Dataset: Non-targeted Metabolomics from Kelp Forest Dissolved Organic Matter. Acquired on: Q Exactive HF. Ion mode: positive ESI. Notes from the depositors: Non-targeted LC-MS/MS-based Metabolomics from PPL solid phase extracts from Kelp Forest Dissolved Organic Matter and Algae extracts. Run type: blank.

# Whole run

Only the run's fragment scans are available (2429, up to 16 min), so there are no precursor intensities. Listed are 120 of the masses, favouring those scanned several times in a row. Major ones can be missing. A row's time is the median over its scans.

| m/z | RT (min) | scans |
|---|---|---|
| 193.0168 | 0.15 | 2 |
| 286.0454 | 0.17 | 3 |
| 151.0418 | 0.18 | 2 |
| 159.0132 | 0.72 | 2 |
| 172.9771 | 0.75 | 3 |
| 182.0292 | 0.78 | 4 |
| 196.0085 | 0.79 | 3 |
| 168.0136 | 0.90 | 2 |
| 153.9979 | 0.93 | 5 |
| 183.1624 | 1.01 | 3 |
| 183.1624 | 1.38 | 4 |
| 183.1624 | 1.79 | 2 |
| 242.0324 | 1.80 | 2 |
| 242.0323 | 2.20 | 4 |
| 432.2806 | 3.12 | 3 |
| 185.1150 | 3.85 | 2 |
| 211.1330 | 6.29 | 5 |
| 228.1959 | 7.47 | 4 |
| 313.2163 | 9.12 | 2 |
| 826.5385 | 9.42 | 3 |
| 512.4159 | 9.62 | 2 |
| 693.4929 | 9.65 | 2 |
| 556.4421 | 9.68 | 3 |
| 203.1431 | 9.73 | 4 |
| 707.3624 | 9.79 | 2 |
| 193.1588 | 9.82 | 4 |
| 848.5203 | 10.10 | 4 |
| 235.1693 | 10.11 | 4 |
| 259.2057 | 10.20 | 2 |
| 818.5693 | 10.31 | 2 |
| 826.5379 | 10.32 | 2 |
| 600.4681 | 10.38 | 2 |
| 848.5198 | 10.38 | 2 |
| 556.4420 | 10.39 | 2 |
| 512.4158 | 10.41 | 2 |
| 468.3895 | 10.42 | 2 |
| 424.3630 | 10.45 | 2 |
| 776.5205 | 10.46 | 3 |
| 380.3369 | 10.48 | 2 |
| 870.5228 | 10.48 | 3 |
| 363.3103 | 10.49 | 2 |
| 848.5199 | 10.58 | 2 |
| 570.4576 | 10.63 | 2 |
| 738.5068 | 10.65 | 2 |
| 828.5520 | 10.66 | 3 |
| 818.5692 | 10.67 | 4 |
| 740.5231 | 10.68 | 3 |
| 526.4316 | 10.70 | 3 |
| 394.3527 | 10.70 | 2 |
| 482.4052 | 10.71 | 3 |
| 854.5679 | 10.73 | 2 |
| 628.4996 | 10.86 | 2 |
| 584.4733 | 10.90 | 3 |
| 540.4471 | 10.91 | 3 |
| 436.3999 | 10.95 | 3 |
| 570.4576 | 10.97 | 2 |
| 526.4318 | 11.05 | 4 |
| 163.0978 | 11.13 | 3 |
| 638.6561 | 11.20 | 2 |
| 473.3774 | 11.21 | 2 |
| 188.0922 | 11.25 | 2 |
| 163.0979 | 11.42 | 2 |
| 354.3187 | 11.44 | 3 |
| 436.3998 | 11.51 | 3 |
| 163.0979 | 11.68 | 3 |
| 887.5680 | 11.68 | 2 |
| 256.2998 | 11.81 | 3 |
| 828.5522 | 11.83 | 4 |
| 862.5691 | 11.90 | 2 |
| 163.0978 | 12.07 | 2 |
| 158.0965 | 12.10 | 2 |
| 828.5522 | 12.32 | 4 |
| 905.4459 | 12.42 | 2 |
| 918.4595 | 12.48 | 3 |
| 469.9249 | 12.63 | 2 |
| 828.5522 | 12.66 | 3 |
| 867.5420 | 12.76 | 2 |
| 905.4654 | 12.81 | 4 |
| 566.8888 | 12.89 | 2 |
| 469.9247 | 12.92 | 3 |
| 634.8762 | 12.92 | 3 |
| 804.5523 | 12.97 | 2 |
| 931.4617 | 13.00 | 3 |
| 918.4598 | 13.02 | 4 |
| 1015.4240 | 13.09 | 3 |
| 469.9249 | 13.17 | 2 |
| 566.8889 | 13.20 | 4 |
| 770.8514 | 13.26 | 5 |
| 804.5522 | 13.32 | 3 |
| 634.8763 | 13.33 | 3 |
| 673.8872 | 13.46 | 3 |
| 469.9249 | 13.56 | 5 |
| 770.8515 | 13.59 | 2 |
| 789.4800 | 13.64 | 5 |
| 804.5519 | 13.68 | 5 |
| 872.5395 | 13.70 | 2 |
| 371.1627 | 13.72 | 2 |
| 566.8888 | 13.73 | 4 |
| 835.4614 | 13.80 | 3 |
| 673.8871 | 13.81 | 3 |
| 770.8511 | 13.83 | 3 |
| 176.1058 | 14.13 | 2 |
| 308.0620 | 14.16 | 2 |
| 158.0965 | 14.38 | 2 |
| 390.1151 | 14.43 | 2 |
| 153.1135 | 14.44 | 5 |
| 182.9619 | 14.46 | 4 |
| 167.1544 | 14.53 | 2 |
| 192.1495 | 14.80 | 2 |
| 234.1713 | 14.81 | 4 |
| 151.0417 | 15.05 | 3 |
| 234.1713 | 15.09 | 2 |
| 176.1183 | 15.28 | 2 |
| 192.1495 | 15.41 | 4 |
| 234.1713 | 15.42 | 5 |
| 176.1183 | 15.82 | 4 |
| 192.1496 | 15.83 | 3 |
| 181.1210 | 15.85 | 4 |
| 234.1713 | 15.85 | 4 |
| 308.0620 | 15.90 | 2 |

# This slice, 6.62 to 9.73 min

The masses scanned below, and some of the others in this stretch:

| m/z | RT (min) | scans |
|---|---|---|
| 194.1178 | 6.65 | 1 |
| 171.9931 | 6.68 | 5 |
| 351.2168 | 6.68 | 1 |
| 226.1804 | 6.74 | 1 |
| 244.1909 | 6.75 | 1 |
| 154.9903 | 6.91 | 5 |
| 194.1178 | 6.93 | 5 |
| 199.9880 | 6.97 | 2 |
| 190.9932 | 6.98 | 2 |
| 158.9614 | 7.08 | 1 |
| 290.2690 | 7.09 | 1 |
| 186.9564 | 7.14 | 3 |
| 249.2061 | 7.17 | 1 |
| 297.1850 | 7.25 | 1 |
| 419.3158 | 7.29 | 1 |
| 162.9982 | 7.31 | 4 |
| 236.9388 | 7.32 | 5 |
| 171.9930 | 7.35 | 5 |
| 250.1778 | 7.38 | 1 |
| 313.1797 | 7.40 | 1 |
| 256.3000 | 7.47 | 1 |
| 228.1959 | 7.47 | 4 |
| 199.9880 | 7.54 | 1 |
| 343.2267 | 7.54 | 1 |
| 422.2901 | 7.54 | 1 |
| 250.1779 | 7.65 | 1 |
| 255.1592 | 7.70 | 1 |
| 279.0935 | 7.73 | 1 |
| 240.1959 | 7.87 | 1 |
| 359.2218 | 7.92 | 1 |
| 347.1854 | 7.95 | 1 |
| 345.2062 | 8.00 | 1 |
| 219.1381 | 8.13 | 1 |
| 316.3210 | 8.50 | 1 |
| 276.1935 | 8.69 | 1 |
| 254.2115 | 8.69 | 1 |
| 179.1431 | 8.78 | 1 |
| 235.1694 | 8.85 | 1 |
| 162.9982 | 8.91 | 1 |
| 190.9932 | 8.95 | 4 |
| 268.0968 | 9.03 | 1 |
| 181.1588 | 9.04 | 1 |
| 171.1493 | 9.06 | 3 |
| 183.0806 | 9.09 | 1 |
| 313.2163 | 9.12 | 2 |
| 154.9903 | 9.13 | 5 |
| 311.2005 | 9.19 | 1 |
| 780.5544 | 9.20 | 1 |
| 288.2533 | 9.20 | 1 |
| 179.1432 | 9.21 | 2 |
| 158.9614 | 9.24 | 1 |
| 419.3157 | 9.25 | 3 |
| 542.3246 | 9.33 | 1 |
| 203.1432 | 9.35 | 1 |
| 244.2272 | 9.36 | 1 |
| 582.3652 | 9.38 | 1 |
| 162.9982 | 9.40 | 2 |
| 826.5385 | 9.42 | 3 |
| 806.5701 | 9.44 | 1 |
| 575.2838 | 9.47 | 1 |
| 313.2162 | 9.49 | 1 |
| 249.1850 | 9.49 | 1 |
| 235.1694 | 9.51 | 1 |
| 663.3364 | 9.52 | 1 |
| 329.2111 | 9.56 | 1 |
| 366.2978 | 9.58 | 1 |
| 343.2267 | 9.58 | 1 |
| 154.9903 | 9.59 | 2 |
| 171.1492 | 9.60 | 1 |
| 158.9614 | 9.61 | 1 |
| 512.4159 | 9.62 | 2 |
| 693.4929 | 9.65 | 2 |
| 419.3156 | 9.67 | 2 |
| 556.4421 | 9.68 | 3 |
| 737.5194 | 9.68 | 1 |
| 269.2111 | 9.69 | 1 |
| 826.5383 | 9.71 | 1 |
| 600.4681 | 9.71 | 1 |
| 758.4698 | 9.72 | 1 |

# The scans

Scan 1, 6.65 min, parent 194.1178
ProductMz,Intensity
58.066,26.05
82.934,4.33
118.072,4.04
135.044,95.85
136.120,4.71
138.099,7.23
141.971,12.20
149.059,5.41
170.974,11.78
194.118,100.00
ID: C11H16NO2+; most likely C11H15NO2 as [M+H]+. No structure assigned. A better scan would help confirm this.
Peaks: 58.066 = C3H8N+ (loss of C8H8O2); 135.044 = C8H7O2+ (loss of C3H9N); 149.059 = C9H9O2+ (loss of C2H7N); 194.118 = C11H16NO2+ (precursor)
Structure candidates for C11H15NO2 [M+H]+, most likely first: Butyl 4-aminobenzoate, CCCCOC(=O)c1ccc(N)cc1: 11%; something else: 89%

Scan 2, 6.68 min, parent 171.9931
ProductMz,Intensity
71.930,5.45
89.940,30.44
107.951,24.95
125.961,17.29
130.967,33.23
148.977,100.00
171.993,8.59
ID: Reads as inorganic or metal-containing ion.

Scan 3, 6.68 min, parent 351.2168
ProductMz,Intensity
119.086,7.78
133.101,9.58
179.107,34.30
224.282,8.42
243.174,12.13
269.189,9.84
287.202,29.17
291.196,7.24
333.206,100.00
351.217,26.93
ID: C20H31O5+; most likely C20H30O5 as [M+H]+. No structure assigned.

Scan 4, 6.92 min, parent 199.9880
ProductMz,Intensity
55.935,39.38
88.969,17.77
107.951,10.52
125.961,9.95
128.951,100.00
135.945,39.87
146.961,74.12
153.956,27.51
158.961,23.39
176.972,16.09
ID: Reads as inorganic or metal-containing ion.

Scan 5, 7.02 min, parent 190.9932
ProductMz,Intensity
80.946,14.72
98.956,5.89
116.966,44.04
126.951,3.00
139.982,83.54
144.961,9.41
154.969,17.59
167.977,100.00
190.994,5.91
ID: Reads as inorganic or metal-containing ion.

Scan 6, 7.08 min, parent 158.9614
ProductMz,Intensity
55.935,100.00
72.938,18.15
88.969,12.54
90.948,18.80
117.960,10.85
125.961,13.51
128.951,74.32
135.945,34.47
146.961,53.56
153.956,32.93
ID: Reads as salt cluster ion.

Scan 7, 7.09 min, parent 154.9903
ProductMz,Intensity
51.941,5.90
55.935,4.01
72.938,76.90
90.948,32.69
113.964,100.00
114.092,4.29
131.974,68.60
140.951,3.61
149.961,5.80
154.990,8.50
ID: Reads as inorganic or metal-containing ion.

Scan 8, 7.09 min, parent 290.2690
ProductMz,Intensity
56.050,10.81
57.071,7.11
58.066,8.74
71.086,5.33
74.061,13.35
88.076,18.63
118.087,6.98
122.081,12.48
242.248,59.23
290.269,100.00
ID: C16H36NO3+; most likely C16H35NO3 as [M+H]+. No structure assigned. Class: Organonitrogen compounds.
Peaks: 56.050 = C3H6N+; 57.071 = C4H9+; 58.066 = C3H8N+; 71.086 = C5H11+; 74.061 = C3H8NO+; 88.076 = C4H10NO+; 118.087 = C5H12NO2+ (loss of C11H24O); 122.081 = C4H12NO3+ (loss of C12H24); 242.248 = C15H32NO+ (loss of CH4O2); 290.269 = C16H36NO3+ (precursor)
Structure candidates for C16H35NO3 [M+H]+, most likely first: N,N-bis(2-hydroxyethyl)dodecan-1-amine oxide, CCCCCCCCCCCC[N+]([O-])(CCO)CCO: 49%; something else: 51%

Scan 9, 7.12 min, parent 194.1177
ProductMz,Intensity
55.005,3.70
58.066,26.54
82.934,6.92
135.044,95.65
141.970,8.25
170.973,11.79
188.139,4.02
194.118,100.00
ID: Tentatively (4-carboxyphenyl)methyl-trimethylazanium, C[N+](C)(C)Cc1ccc(C(=O)O)cc1 (C11H16NO2, [M]+).
Peaks: 58.066 = C3H8N+ (loss of C8H8O2); 135.044 = C8H7O2+ (loss of C3H9N); 194.118 = C11H16NO2+ (precursor)
Structure candidates for C11H16NO2 [M]+, most likely first: (4-carboxyphenyl)methyl-trimethylazanium, C[N+](C)(C)Cc1ccc(C(=O)O)cc1: 56%; (3-carboxyphenyl)methyl-trimethylazanium, C[N+](C)(C)Cc1cccc(C(=O)O)c1: 6%; something else: 38%

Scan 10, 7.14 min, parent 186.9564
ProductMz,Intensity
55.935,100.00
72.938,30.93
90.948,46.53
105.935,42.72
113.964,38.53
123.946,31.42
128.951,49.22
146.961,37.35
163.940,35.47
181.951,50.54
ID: Reads as inorganic or metal-containing ion.

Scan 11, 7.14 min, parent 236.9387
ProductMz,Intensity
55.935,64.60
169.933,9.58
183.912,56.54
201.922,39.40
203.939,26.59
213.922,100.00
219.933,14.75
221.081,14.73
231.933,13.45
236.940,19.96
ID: Reads as inorganic or metal-containing ion.

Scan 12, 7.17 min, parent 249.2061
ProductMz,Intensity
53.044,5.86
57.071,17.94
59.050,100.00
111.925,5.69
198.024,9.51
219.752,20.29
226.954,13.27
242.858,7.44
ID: C13H29O4+; most likely C13H28O4 as [M+H]+. No structure assigned. A better scan would help confirm this.
Peaks: 57.071 = C4H9+ (loss of C9H20O4); 59.050 = C3H7O+ (loss of C10H22O3)

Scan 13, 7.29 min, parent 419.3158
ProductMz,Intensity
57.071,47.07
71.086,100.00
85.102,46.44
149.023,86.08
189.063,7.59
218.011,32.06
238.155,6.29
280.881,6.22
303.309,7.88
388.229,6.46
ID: C26H43O4+; most likely C26H42O4 as [M+H]+. No structure assigned. Class: Benzene and substituted derivatives.
Peaks: 57.071 = C4H9+; 71.086 = C5H11+; 85.102 = C6H13+; 149.023 = C8H5O3+

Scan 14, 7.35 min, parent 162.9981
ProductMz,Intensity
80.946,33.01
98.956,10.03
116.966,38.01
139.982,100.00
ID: Reads as inorganic or metal-containing ion.

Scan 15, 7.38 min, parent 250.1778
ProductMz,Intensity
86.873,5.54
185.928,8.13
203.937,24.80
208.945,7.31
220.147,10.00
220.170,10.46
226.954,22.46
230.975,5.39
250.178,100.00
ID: The ion is C13H25NNaO2+. This ion alone may not settle the call.

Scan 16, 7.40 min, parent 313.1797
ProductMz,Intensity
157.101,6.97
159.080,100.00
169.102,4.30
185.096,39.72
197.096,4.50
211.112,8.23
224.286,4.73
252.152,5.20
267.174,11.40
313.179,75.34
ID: C20H25O3+; most likely C20H24O3 as [M+H]+. No structure assigned. Class: Prenol lipids.
Peaks: 157.101 = C12H13+ (loss of C8H12O3); 159.080 = C11H11O+ (loss of C9H14O2); 169.102 = C13H13+ (loss of C7H12O3); 185.096 = C13H13O+ (loss of C7H12O2); 211.112 = C15H15O+ (loss of C5H10O2); 313.179 = C20H25O3+ (precursor)
Structure candidates, most likely first: C=C(C)c1ccc2c(c1)C(=O)CC1C(C)(C(=O)O)CCCC21C as [M+H]+ (in silico): 9%; 15-Hydroxy-7-oxodehydroabietic acid, CC(C)(O)c1ccc2c(c1)C(=O)CC1C(C)(C(=O)O)CCCC21C as [M+H-H2O]+: 8%; something else: 83%

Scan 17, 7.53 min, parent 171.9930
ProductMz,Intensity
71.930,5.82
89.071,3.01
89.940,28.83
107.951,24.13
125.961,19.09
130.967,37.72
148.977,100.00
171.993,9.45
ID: Reads as inorganic or metal-containing ion.

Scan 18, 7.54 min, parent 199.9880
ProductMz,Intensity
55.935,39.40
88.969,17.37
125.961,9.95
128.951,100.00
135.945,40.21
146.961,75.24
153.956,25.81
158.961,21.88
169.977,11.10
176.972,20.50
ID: Reads as inorganic or metal-containing ion.

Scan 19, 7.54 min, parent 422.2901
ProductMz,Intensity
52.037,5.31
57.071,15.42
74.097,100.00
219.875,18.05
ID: Ion formula probably C24H40NO5+. A better scan would help confirm this.
Peaks: 57.071 = C4H9+; 74.097 = C4H12N+

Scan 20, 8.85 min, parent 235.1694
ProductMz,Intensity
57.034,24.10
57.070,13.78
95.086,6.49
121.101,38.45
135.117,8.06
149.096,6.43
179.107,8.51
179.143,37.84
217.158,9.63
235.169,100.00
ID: C15H23O2+; most likely C15H22O2 as [M+H]+. No structure assigned.
Peaks: 57.034 = C3H5O+ (loss of C12H18O); 57.070 = C4H9+ (loss of C11H14O2); 95.086 = C7H11+ (loss of C8H12O2); 121.101 = C9H13+ (loss of C6H10O2); 135.117 = C10H15+ (loss of C5H8O2); 149.096 = C10H13O+ (loss of C5H10O); 179.107 = C11H15O2+ (loss of C4H8); 179.143 = C12H19O+ (loss of C3H4O); 235.169 = C15H23O2+ (precursor)

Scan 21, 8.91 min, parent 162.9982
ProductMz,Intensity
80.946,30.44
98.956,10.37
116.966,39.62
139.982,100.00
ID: Reads as inorganic or metal-containing ion.

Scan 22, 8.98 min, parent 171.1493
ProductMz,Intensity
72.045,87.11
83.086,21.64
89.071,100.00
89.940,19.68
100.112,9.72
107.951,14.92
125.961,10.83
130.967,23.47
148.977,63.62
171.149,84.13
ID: Tentatively 3-Cyclohexyl-1,1-dimethylurea, CN(C)C(=O)NC1CCCCC1 (C9H18N2O, [M+H]+).
Peaks: 72.045 = C3H6NO+ (loss of C6H13N); 83.086 = C6H11+ (loss of C3H8N2O); 89.071 = C3H9N2O+ (loss of C6H10); 100.112 = C6H14N+ (loss of C3H5NO); 171.149 = C9H19N2O+ (precursor)
Structure candidates for C9H18N2O [M+H]+, most likely first: 3-Cyclohexyl-1,1-dimethylurea, CN(C)C(=O)NC1CCCCC1: 59%; something else: 41%

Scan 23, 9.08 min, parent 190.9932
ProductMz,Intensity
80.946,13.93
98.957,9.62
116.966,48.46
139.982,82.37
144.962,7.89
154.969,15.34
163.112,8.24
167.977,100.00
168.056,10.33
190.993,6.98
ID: Reads as inorganic or metal-containing ion.

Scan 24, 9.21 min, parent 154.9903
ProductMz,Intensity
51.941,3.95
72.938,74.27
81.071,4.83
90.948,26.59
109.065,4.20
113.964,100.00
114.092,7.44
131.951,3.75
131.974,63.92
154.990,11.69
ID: Reads as inorganic or metal-containing ion.

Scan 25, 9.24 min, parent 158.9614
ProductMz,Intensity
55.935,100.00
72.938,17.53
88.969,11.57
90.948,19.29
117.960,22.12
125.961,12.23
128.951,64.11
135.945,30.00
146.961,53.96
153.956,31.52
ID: Reads as salt cluster ion.

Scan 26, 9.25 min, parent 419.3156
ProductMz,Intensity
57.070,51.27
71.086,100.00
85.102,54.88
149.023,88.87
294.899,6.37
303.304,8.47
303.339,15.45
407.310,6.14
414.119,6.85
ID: C26H43O4+; most likely C26H42O4 as [M+H]+. No structure assigned. Class: Benzene and substituted derivatives.
Peaks: 57.070 = C4H9+; 71.086 = C5H11+; 85.102 = C6H13+; 149.023 = C8H5O3+

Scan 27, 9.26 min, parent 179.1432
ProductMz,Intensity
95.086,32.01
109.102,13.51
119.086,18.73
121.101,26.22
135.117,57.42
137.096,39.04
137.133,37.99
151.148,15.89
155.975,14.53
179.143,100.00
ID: C12H19O+; most likely C12H18O as [M+H]+. No structure assigned.
Peaks: 95.086 = C7H11+ (loss of C5H8O); 109.102 = C8H13+ (loss of C4H6O); 119.086 = C9H11+ (loss of C3H8O); 121.101 = C9H13+ (loss of C3H6O); 135.117 = C10H15+ (loss of C2H4O); 137.096 = C9H13O+ (loss of C3H6); 137.133 = C10H17+ (loss of C2H2O); 151.148 = C11H19+ (loss of CO); 179.143 = C12H19O+ (precursor)

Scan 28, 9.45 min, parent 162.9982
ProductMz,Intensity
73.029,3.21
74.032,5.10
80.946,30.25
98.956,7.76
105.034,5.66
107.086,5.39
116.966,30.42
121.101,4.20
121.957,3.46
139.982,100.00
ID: Reads as inorganic or metal-containing ion.

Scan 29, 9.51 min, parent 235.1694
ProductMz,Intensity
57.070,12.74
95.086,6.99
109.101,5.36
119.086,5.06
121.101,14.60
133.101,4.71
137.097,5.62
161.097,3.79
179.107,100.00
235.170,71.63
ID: Likely 3,5-Ditert-butyl-4-hydroxybenzaldehyde, CC(C)(C)c1cc(C=O)cc(C(C)(C)C)c1O (C15H22O2, [M+H]+).
Peaks: 57.070 = C4H9+ (*C(C)(C)C); 95.086 = C7H11+ (loss of C8H12O2); 109.101 = C8H13+ (loss of C7H10O2); 119.086 = C9H11+ (loss of C6H12O2); 121.101 = C9H13+ (loss of C6H10O2); 133.101 = C10H13+ (loss of C5H10O2); 137.097 = C9H13O+ (loss of C6H10O); 179.107 = C11H15O2+ (*c1cc(C=O)cc(C(C)(C)C)c1O); 235.170 = C15H23O2+ (precursor)
Structure candidates for C15H22O2 [M+H]+, most likely first: 3,5-Ditert-butyl-4-hydroxybenzaldehyde, CC(C)(C)c1cc(C=O)cc(C(C)(C)C)c1O: 81%; 3,5-Di-tert-butylsalicylaldehyde, CC(C)(C)c1cc(C=O)c(O)c(C(C)(C)C)c1: 6%; something else: 13%

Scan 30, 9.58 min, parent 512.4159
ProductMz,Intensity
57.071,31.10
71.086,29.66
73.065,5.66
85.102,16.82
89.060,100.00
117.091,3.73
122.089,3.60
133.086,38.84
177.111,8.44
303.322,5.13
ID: Tentatively Dodecylheptaglycol, CCCCCCCCCCCCOCCOCCOCCOCCOCCOCCOCCO or a related isomer (C26H54O8, [M+NH4]+).
Peaks: 57.071 = C4H9+; 71.086 = C5H11+; 73.065 = C4H9O+; 85.102 = C6H13+; 89.060 = C4H9O2+; 133.086 = C6H13O3+

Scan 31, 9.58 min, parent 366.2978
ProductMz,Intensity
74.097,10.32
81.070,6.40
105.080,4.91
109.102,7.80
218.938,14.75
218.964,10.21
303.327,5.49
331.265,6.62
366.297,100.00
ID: Ion formula probably C20H41NNaO3+. A better scan would help confirm this.

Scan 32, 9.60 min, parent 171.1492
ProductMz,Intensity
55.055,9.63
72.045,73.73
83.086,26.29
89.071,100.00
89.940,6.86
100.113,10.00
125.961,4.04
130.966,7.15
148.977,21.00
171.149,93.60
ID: C9H19N2O+; most likely C9H18N2O as [M+H]+. No structure assigned.
Peaks: 55.055 = C4H7+ (loss of C5H12N2O); 72.045 = C3H6NO+ (loss of C6H13N); 83.086 = C6H11+ (loss of C3H8N2O); 89.071 = C3H9N2O+ (loss of C6H10); 100.113 = C6H14N+ (loss of C3H5NO); 171.149 = C9H19N2O+ (precursor)
Structure candidates for C9H18N2O [M+H]+, most likely first: 3-Cyclohexyl-1,1-dimethylurea, CN(C)C(=O)NC1CCCCC1: 14%; something else: 86%

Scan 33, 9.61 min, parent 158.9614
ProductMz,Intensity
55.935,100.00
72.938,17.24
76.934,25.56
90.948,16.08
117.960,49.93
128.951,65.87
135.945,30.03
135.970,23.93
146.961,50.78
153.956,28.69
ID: Reads as salt cluster ion.

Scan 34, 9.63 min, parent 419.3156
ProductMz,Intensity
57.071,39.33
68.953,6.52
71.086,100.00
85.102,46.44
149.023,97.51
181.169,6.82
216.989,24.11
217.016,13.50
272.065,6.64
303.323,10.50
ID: C26H43O4+; most likely C26H42O4 as [M+H]+. No structure assigned. Class: Benzene and substituted derivatives.
Peaks: 57.071 = C4H9+; 71.086 = C5H11+; 85.102 = C6H13+; 149.023 = C8H5O3+

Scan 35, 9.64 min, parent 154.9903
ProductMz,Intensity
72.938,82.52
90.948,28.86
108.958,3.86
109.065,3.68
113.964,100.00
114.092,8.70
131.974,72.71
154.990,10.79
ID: Reads as inorganic or metal-containing ion.

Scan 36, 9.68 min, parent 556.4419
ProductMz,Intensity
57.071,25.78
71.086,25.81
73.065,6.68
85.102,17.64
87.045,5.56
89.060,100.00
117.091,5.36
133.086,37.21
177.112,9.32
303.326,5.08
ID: Likely Octaethylene glycol monododecyl ether, CCCCCCCCCCCCOCCOCCOCCOCCOCCOCCOCCOCCO or a close isomer (C28H58O9, [M+NH4]+).
Peaks: 57.071 = C4H9+; 71.086 = C5H11+; 73.065 = C4H9O+; 85.102 = C6H13+; 87.045 = C4H7O2+; 89.060 = C4H9O2+; 117.091 = C6H13O2+; 133.086 = C6H13O3+; 177.112 = C8H17O4+

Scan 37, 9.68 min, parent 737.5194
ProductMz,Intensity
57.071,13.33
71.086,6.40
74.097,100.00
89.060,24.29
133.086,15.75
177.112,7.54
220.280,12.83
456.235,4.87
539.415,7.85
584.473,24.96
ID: No annotation.

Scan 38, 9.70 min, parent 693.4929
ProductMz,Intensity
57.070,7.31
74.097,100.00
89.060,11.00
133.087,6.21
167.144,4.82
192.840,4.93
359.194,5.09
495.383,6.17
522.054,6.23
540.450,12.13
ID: Unknown.

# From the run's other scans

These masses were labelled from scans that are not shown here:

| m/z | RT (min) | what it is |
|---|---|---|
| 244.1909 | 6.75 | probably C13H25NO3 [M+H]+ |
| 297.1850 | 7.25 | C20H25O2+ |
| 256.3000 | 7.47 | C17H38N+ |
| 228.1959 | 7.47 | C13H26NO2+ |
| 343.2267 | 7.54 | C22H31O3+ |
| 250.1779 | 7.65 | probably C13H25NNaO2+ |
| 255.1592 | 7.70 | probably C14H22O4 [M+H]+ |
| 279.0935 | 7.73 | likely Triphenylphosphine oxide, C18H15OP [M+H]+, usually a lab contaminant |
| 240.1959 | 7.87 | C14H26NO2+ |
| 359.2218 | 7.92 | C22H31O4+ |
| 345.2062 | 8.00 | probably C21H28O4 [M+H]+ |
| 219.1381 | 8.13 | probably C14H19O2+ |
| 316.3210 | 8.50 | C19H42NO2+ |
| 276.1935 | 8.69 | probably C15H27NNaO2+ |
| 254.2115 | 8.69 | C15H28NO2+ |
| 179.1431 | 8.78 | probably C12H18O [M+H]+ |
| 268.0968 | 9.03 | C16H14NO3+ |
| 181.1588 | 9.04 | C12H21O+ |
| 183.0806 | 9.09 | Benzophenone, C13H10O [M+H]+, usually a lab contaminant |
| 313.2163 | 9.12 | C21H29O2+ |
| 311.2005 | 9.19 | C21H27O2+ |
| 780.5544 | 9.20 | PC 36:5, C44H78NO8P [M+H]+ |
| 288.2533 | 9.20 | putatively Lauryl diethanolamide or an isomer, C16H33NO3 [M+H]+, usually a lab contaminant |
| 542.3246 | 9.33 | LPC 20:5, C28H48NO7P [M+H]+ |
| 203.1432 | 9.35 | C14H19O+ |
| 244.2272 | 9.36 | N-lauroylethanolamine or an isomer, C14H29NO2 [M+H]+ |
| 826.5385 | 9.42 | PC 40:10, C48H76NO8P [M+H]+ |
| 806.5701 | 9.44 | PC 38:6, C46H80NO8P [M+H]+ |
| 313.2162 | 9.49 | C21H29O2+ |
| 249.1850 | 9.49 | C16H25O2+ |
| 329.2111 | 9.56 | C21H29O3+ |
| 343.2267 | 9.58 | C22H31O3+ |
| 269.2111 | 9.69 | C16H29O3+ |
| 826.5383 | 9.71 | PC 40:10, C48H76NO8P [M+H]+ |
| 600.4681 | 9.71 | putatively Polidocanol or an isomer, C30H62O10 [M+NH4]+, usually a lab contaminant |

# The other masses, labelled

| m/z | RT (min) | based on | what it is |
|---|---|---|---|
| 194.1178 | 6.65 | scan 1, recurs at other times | probably C11H15NO2 [M+H]+ (perhaps background, or a peak's tail) |
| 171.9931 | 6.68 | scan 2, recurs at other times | probably an inorganic or metal-containing ion (perhaps background, or a peak's tail) |
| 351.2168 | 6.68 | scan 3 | probably C20H30O5 [M+H]+ |
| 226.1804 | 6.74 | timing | probably [M+H-H2O]+ of the molecule that gives 244.1909 (C13H25NO3) |
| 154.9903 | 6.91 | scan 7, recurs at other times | probably an inorganic or metal-containing ion (perhaps background, or a peak's tail) |
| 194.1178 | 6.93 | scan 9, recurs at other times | tentatively (4-carboxyphenyl)methyl-trimethylazanium, C11H16NO2 [M]+, usually a lab contaminant (perhaps background, or a peak's tail) |
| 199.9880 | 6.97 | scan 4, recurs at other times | probably an inorganic or metal-containing ion (perhaps background, or a peak's tail) |
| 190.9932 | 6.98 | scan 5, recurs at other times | probably an inorganic or metal-containing ion (perhaps background, or a peak's tail) |
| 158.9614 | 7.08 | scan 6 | probably a salt cluster ion |
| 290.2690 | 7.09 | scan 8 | probably C16H35NO3 [M+H]+ |
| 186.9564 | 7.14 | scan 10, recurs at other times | probably an inorganic or metal-containing ion (perhaps background, or a peak's tail) |
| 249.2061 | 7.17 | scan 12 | probably C13H28O4 [M+H]+ |
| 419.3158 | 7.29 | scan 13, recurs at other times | probably C26H42O4 [M+H]+ (perhaps background, or a peak's tail) |
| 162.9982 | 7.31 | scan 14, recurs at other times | probably an inorganic or metal-containing ion (perhaps background, or a peak's tail) |
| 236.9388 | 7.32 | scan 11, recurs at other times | probably an inorganic or metal-containing ion (perhaps background, or a peak's tail) |
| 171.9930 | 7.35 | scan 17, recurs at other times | probably an inorganic or metal-containing ion (perhaps background, or a peak's tail) |
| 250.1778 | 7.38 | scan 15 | probably C13H25NNaO2+ |
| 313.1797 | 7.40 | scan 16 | probably C20H24O3 [M+H]+ |
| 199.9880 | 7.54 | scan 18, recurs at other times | probably an inorganic or metal-containing ion (perhaps background, or a peak's tail) |
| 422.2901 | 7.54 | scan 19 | tentatively C24H40NO5+ |
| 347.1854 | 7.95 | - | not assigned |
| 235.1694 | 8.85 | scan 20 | probably C15H22O2 [M+H]+ |
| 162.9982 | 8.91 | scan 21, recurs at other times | probably an inorganic or metal-containing ion (perhaps background, or a peak's tail) |
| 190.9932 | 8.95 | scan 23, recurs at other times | probably an inorganic or metal-containing ion (perhaps background, or a peak's tail) |
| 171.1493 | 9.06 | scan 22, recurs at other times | tentatively 3-Cyclohexyl-1,1-dimethylurea, C9H18N2O [M+H]+ (perhaps background, or a peak's tail) |
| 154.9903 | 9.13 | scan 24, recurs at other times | probably an inorganic or metal-containing ion (perhaps background, or a peak's tail) |
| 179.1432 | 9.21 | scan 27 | probably C12H18O [M+H]+ |
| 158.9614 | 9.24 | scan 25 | probably a salt cluster ion |
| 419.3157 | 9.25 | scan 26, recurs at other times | probably C26H42O4 [M+H]+ (perhaps background, or a peak's tail) |
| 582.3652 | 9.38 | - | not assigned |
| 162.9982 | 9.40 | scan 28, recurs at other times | probably an inorganic or metal-containing ion (perhaps background, or a peak's tail) |
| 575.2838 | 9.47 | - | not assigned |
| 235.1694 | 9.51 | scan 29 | likely 3,5-Ditert-butyl-4-hydroxybenzaldehyde, C15H22O2 [M+H]+, usually a lab contaminant |
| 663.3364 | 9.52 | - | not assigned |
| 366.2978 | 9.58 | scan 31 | tentatively C20H41NNaO3+ |
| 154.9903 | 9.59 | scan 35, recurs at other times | probably an inorganic or metal-containing ion (perhaps background, or a peak's tail) |
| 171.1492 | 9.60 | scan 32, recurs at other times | probably C9H18N2O [M+H]+ (perhaps background, or a peak's tail) |
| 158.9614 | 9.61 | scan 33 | probably a salt cluster ion |
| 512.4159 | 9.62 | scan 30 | tentatively Dodecylheptaglycol or an isomer, C26H54O8 [M+NH4]+, usually a lab contaminant |
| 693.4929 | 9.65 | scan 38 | not assigned |
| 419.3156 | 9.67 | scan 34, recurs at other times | probably C26H42O4 [M+H]+ (perhaps background, or a peak's tail) |
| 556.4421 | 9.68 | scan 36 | likely Octaethylene glycol monododecyl ether or an isomer, C28H58O9 [M+NH4]+, usually a lab contaminant |
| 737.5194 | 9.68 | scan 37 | not assigned |
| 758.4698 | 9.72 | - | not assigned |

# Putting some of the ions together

- At 6.75 min, 2 masses probably come from one molecule, C13H25NO3: 244.1909 [M+H]+ and 226.1804 [M+H-H2O]+.